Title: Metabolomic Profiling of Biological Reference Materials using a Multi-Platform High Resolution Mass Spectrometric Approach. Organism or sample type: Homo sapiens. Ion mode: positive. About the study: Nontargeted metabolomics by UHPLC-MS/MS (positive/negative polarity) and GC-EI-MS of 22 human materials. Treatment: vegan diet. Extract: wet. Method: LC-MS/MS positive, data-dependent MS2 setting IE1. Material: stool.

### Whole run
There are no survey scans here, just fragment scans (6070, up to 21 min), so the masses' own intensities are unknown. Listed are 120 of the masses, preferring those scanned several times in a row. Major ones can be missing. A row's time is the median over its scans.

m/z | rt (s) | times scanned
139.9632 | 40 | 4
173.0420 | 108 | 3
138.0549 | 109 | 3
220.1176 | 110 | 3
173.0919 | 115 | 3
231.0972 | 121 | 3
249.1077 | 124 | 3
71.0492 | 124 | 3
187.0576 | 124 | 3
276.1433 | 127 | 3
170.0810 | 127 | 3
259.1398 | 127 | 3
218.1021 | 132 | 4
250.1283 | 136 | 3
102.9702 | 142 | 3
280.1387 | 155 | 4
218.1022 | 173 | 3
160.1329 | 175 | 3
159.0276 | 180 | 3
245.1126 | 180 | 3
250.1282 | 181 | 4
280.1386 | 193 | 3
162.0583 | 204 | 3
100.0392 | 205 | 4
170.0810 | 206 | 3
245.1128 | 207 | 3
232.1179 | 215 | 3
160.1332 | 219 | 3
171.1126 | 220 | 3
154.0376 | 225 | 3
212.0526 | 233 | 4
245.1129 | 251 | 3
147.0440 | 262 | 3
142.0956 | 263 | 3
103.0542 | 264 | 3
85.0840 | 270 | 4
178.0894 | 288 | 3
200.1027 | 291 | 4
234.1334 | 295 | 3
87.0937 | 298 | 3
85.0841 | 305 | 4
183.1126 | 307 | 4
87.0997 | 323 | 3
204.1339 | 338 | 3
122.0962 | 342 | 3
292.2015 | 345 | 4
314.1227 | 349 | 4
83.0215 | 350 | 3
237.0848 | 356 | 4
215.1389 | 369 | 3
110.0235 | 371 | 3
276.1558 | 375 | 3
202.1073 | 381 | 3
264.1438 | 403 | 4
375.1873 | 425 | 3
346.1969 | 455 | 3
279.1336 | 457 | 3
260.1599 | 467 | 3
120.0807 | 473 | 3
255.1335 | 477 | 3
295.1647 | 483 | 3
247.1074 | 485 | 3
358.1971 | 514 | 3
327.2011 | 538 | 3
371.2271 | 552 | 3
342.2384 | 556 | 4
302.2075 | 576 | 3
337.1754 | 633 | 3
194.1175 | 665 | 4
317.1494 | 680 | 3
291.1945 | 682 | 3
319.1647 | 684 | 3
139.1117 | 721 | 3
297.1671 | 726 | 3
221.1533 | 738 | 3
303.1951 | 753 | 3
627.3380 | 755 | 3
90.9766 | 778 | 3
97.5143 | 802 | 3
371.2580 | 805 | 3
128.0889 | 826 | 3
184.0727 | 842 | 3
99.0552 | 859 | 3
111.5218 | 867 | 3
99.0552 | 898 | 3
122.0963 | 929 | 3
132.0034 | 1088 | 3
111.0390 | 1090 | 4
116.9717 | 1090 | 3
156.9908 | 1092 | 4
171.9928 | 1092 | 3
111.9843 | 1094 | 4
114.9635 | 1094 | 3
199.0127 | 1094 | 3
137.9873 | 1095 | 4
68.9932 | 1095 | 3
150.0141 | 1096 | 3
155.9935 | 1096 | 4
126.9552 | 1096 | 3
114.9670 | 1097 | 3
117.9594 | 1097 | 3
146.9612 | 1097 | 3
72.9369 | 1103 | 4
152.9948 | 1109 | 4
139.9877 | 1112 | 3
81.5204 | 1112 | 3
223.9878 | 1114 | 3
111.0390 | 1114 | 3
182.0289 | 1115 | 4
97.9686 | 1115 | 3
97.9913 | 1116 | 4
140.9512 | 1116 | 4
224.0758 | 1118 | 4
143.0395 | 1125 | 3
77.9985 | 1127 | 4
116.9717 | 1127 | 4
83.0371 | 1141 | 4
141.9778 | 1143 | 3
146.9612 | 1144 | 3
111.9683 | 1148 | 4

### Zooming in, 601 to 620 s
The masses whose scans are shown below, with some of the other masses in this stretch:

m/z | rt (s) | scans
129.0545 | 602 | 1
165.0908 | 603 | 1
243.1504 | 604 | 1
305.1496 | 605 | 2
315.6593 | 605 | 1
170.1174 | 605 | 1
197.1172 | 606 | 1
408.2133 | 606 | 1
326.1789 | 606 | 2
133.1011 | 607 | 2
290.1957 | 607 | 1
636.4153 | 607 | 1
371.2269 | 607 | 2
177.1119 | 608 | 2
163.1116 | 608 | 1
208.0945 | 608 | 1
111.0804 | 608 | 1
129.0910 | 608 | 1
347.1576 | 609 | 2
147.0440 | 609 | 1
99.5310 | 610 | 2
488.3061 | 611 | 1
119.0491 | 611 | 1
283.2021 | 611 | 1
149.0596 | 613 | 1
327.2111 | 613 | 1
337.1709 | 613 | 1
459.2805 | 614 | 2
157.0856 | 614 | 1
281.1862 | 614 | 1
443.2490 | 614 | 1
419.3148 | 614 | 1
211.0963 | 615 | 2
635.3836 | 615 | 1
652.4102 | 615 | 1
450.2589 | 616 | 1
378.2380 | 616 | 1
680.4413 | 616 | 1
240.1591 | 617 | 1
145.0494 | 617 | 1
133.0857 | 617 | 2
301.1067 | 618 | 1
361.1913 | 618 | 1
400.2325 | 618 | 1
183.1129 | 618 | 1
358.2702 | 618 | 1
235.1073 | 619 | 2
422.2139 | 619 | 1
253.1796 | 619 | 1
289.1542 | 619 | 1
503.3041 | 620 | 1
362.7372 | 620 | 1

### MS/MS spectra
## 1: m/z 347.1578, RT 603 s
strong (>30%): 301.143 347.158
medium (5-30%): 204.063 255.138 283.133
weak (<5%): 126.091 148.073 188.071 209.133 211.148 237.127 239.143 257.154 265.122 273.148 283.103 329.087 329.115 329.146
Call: The ion is C16H24N2NaO5+. A better scan would help confirm this.

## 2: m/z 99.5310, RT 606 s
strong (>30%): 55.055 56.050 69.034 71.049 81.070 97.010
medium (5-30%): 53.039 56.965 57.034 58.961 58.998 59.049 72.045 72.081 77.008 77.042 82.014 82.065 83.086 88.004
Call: No confident match or formula.

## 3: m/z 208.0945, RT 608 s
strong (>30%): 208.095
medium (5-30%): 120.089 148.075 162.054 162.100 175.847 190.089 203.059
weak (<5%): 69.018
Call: The ion is C9H15NNaO3+. Another ion of the same compound would help confirm this.

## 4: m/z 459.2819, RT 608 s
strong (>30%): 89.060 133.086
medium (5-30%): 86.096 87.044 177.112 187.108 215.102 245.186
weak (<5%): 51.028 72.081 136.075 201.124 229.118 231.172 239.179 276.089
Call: Low-mass fragments fit 133.086 C6H13O3+, 89.060 C4H9O2+, 87.044 C4H7O2+, 86.096 C5H12N+. Possible markers: 133.086 (polyethylene glycol unit), 89.060 (polyethylene glycol unit), 86.096 (leucine or isoleucine immonium).

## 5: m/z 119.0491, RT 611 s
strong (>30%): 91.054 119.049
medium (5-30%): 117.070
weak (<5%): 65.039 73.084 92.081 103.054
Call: The ion is C8H7O+. (p = 1.00).
Peak assignments:
m/z 119.049 C8H7O+ (precursor)
m/z 91.054 C7H7+ loss of CO

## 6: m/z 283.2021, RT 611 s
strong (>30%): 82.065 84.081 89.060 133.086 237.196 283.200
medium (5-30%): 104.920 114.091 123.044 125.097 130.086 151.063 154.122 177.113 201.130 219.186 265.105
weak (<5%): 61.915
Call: Losses from the precursor: CH2O2 to 237.196, CH2O2 + H2O to 219.186. Tentative formulas, best first: C15H27N2O3+ 0.87. The first would be C15H26N2O3 as [M+H]+. Assuming C15H27N2O3+: fragments: 237.196 C14H25N2O+, 219.186 C14H23N2+, 154.122 C9H16NO+, 130.086 C6H12NO2+, 123.044 C7H7O2+, 114.091 C6H12NO+, 84.081 C5H10N+, 82.065 C5H8N+.

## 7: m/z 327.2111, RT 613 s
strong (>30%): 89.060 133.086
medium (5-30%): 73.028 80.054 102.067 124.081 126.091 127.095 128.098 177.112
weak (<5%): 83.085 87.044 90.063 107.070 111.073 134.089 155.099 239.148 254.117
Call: Low-mass fragments fit 133.086 C6H13O3+, 126.091 C7H12NO+, 89.060 C4H9O2+, 73.028 C3H5O2+. Possible markers: 133.086 (polyethylene glycol unit), 89.060 (polyethylene glycol unit).

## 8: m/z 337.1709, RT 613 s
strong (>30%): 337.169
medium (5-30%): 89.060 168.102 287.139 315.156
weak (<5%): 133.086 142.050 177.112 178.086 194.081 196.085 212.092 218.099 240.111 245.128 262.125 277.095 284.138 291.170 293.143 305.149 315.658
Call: Low-mass fragments fit 142.050 C6H8NO3+, 133.086 C6H13O3+, 89.060 C4H9O2+. Possible markers: 133.086 (polyethylene glycol unit), 89.060 (polyethylene glycol unit).

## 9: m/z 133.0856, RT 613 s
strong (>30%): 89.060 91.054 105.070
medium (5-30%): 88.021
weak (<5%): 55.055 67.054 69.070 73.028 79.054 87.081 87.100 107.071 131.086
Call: The ion is C6H13O3+. Possibly formed in the source.

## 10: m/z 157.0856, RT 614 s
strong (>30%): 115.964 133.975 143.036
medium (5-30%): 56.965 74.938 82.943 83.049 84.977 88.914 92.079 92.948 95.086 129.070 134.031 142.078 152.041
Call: Ion formula probably C8H13O3+. A better scan would help confirm this. Some main peaks are unassigned, so the spectrum may be mixed.

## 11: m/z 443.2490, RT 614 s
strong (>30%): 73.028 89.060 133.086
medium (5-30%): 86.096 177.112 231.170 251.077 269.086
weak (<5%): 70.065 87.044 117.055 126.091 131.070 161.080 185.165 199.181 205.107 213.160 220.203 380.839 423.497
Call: Ion C19H39O11+, likely [M+H]+ of C19H38O11; structure open. (p = 0.75).
Peak assignments:
m/z 269.086 C9H17O9+
m/z 177.112 C8H17O4+
m/z 133.086 C6H13O3+
m/z 89.060 C4H9O2+
m/z 87.044 C4H7O2+
m/z 73.028 C3H5O2+
Structure candidates for C19H38O11 [M+H]+, most likely first:
O=COCCOCCOCCOCCOCCOCCOCCOCCOCCO (in silico) 17%
O=C(O)CCOCCOCCOCCOCCOCCOCCOCCOCCO 5%
not listed 78%

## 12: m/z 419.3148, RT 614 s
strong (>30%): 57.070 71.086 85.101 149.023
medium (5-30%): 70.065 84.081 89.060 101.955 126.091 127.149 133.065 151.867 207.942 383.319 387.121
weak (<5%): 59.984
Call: Ion C26H43O4+, likely [M+H]+ of C26H42O4; structure open. (p = 0.95). Class: Benzene and substituted derivatives.
Peak assignments:
m/z 149.023 C8H5O3+
m/z 133.065 C9H9O+
m/z 127.149 C9H19+
m/z 85.101 C6H13+
m/z 71.086 C5H11+
m/z 57.070 C4H9+

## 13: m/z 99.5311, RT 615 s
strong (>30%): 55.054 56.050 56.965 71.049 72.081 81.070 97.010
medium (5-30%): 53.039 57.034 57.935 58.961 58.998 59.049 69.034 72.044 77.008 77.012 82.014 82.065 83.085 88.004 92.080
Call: No confident match or formula.

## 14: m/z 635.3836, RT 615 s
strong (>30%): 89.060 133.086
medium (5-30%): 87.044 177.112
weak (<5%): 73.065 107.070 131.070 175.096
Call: [M+H]+ of C28H58O15, probably HO-PEG14-OH, OCCOCCOCCOCCOCCOCCOCCOCCOCCOCCOCCOCCOCCOCCO. (p = 0.83). Class: Organooxygen compounds.
Peak assignments:
m/z 177.112 C8H17O4+ (piece *CCOCCOCCOCCO)
m/z 133.086 C6H13O3+ (piece *CCOCCOCCO)
m/z 131.070 C6H11O3+
m/z 89.060 C4H9O2+ (piece *CCOCCO)
m/z 87.044 C4H7O2+
Structure candidates for C28H58O15 [M+H]+, most likely first:
HO-PEG14-OH, OCCOCCOCCOCCOCCOCCOCCOCCOCCOCCOCCOCCOCCOCCO 83%
not listed 17%

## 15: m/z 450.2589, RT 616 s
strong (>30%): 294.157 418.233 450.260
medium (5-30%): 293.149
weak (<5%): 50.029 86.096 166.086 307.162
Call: Ion formula probably C23H36N3O6+. A better scan would help confirm this. (p = 0.76).
Peak assignments:
m/z 450.260 C23H36N3O6+ (precursor)
m/z 418.233 C22H32N3O5+ loss of CH4O
m/z 294.157 C15H22N2O4+•
m/z 293.149 C15H21N2O4+

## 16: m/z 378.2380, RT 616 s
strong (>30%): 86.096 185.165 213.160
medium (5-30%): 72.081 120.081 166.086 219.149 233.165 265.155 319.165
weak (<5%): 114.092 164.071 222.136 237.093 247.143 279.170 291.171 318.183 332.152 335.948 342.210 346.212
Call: Tentatively Ile-Val-Phe, CCC(C)C(N)C(=O)NC(C(=O)NC(Cc1ccccc1)C(=O)O)C(C)C or a related isomer (C20H31N3O4, [M+H]+). (p = 0.52). Class: Polypeptides.
Peak assignments:
m/z 319.165 C17H23N2O4+ loss of C3H9N
m/z 279.170 C15H23N2O3+ loss of C5H9NO
m/z 265.155 C14H21N2O3+
m/z 233.165 C14H21N2O+
m/z 219.149 C13H19N2O+
m/z 213.160 C11H21N2O2+
m/z 185.165 C10H21N2O+
m/z 166.086 C9H12NO2+
m/z 120.081 C8H10N+
m/z 86.096 C5H12N+
m/z 72.081 C4H10N+
Structure candidates for C20H31N3O4 [M+H]+, most likely first:
Ile-Val-Phe, CCC(C)C(N)C(=O)NC(C(=O)NC(Cc1ccccc1)C(=O)O)C(C)C 13%
Leu-Val-Phe, CC(C)CC(N)C(=O)NC(C(=O)NC(Cc1ccccc1)C(=O)O)C(C)C 10%
Val-Leu-Phe, CC(C)CC(NC(=O)C(N)C(C)C)C(=O)NC(Cc1ccccc1)C(=O)O 7%
Val-Ile-Phe, CCC(C)C(NC(=O)C(N)C(C)C)C(=O)NC(Cc1ccccc1)C(=O)O 6%
not listed 64%

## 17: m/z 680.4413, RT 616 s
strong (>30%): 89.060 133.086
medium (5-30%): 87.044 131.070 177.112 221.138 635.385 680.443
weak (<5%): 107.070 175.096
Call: Ion C30H66NO15+, likely [M+NH4]+ of C30H62O15; structure open. (p = 0.87). Class: Organooxygen compounds.
Peak assignments:
m/z 680.443 C30H66NO15+ (precursor)
m/z 635.385 C28H59O15+ loss of C2H7N
m/z 221.138 C10H21O5+
m/z 177.112 C8H17O4+
m/z 175.096 C8H15O4+
m/z 133.086 C6H13O3+
m/z 131.070 C6H11O3+
m/z 89.060 C4H9O2+
m/z 87.044 C4H7O2+
Structure candidates for C30H62O15 [M+NH4]+, most likely first:
CCOCCOCCOCCOCCOCCOCCOCCOCCOCCOCCOCCOCCOCCOCCO 43%
OCCOCCOCCOCCOCCOCCOCCCCOCCOCCOCCOCCOCCOCCOCCO 17%
not listed 40%

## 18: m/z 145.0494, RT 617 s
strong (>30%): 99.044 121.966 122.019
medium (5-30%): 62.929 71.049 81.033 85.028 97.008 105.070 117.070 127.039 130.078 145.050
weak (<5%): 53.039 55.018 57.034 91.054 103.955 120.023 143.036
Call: The ion is C6H9O4+. Possibly formed in the source.

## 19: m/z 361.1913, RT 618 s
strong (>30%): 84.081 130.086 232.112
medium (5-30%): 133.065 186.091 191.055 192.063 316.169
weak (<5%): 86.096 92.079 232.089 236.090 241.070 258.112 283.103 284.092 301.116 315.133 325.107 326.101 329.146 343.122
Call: Losses from the precursor: CH3NO to 316.169. Tentative formulas, best first: C23H25N2O2+ 0.55. The first would be C23H24N2O2 as [M+H]+. Assuming C23H25N2O2+: peaks explained: 316.169 C22H22NO+, 232.112 C17H14N+, 186.091 C12H12NO+, 133.065 C9H9O+, 130.086 C6H12NO2+, 86.096 C5H12N+, 84.081 C5H10N+.

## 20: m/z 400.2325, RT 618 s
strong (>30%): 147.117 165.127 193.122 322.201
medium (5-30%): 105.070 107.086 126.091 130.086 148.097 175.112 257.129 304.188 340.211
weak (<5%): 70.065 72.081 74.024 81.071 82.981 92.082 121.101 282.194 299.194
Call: Ion C20H34NO7+, likely [M+H]+ of C20H33NO7; structure open. (p = 0.72).
Peak assignments:
m/z 340.211 C18H30NO5+ loss of C2H4O2
m/z 322.201 C18H28NO4+ loss of C2H6O3
m/z 193.122 C12H17O2+
m/z 175.112 C12H15O+
m/z 165.127 C11H17O+
m/z 148.097 C6H14NO3+
m/z 147.117 C11H15+
m/z 130.086 C6H12NO2+
m/z 126.091 C7H12NO+
m/z 121.101 C9H13+
m/z 107.086 C8H11+
m/z 105.070 C8H9+
m/z 81.071 C6H9+
m/z 74.024 C2H4NO2+

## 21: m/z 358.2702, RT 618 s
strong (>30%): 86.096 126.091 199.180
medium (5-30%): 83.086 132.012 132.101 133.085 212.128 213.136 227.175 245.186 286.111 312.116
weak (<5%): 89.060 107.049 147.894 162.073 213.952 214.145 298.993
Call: Ion C18H36N3O4+, likely [M+H]+ of C18H35N3O4; structure open. (p = 0.95).
Peak assignments:
m/z 245.186 C12H25N2O3+
m/z 227.175 C12H23N2O2+
m/z 212.128 C11H18NO3+
m/z 199.180 C11H23N2O+
m/z 132.101 C6H14NO2+
m/z 126.091 C7H12NO+
m/z 107.049 C7H7O+
m/z 86.096 C5H12N+
m/z 83.086 C6H11+
Structure candidates for C18H35N3O4 [M+H]+, most likely first:
Leu-leu-leu, CC(C)CC(N)C(=O)NC(CC(C)C)C(=O)NC(CC(C)C)C(=O)O 17%
not listed 83%

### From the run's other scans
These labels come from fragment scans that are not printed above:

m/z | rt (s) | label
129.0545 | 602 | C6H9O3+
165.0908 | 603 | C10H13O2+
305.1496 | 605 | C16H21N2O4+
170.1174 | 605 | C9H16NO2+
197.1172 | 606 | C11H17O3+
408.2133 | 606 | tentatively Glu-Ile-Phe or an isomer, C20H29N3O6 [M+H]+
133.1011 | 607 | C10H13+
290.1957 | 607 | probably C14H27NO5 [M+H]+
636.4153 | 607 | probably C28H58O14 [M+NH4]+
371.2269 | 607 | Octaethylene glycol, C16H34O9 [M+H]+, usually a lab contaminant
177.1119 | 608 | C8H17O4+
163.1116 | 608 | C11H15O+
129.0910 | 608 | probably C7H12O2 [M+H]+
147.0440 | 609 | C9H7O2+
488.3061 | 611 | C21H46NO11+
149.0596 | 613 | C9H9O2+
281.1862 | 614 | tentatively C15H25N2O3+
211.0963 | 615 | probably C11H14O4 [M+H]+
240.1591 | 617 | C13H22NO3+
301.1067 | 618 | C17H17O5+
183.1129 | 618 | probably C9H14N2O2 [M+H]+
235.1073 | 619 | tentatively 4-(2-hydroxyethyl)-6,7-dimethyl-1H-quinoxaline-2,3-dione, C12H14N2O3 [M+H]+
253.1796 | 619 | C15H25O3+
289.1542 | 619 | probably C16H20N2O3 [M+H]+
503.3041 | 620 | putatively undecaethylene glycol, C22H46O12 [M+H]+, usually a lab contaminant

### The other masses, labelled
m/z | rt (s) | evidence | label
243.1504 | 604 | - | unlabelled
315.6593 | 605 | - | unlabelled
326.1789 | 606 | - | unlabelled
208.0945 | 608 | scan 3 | probably C9H15NNaO3+
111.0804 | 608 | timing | probably [M+H-H2O]+ of the molecule that gives 129.0910 (C7H12O2)
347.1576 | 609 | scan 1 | probably C16H24N2NaO5+
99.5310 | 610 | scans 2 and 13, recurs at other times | unlabelled (perhaps background, or a peak's tail)
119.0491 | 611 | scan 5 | C8H7O+
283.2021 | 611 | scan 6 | unlabelled
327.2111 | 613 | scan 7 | unlabelled
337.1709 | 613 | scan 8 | unlabelled
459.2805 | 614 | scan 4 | unlabelled
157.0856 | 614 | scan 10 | tentatively C8H13O3+ (the spectrum may be mixed)
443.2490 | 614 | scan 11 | probably C19H38O11 [M+H]+
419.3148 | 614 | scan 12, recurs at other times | probably C26H42O4 [M+H]+ (perhaps background, or a peak's tail)
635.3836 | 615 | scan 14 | likely HO-PEG14-OH, C28H58O15 [M+H]+, usually a lab contaminant
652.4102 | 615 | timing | probably [M+NH4]+ of the molecule that gives 635.3836 (likely HO-PEG14-OH), usually a lab contaminant
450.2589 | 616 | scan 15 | tentatively C23H36N3O6+
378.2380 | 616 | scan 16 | tentatively Ile-Val-Phe or an isomer, C20H31N3O4 [M+H]+
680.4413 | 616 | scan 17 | probably C30H62O15 [M+NH4]+
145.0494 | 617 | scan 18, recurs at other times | probably C6H9O4+ (perhaps background, or a peak's tail)
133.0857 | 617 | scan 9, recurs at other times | probably C6H13O3+ (perhaps background, or a peak's tail)
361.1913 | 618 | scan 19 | unlabelled
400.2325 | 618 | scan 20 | probably C20H33NO7 [M+H]+
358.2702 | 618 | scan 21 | probably C18H35N3O4 [M+H]+
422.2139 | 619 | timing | probably [M+Na]+ of the molecule that gives 400.2325 (C20H33NO7)
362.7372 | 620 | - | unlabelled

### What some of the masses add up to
- At 608 s, 2 masses probably come from one molecule, C7H12O2: 129.0910 [M+H]+ and 111.0804 [M+H-H2O]+.
- At 615 s, 2 masses probably come from one molecule, likely HO-PEG14-OH (C28H58O15), usually a lab contaminant: 635.3836 [M+H]+ and 652.4102 [M+NH4]+.
- At 618 s, 2 masses probably come from one molecule, C20H33NO7: 400.2325 [M+H]+ and 422.2139 [M+Na]+.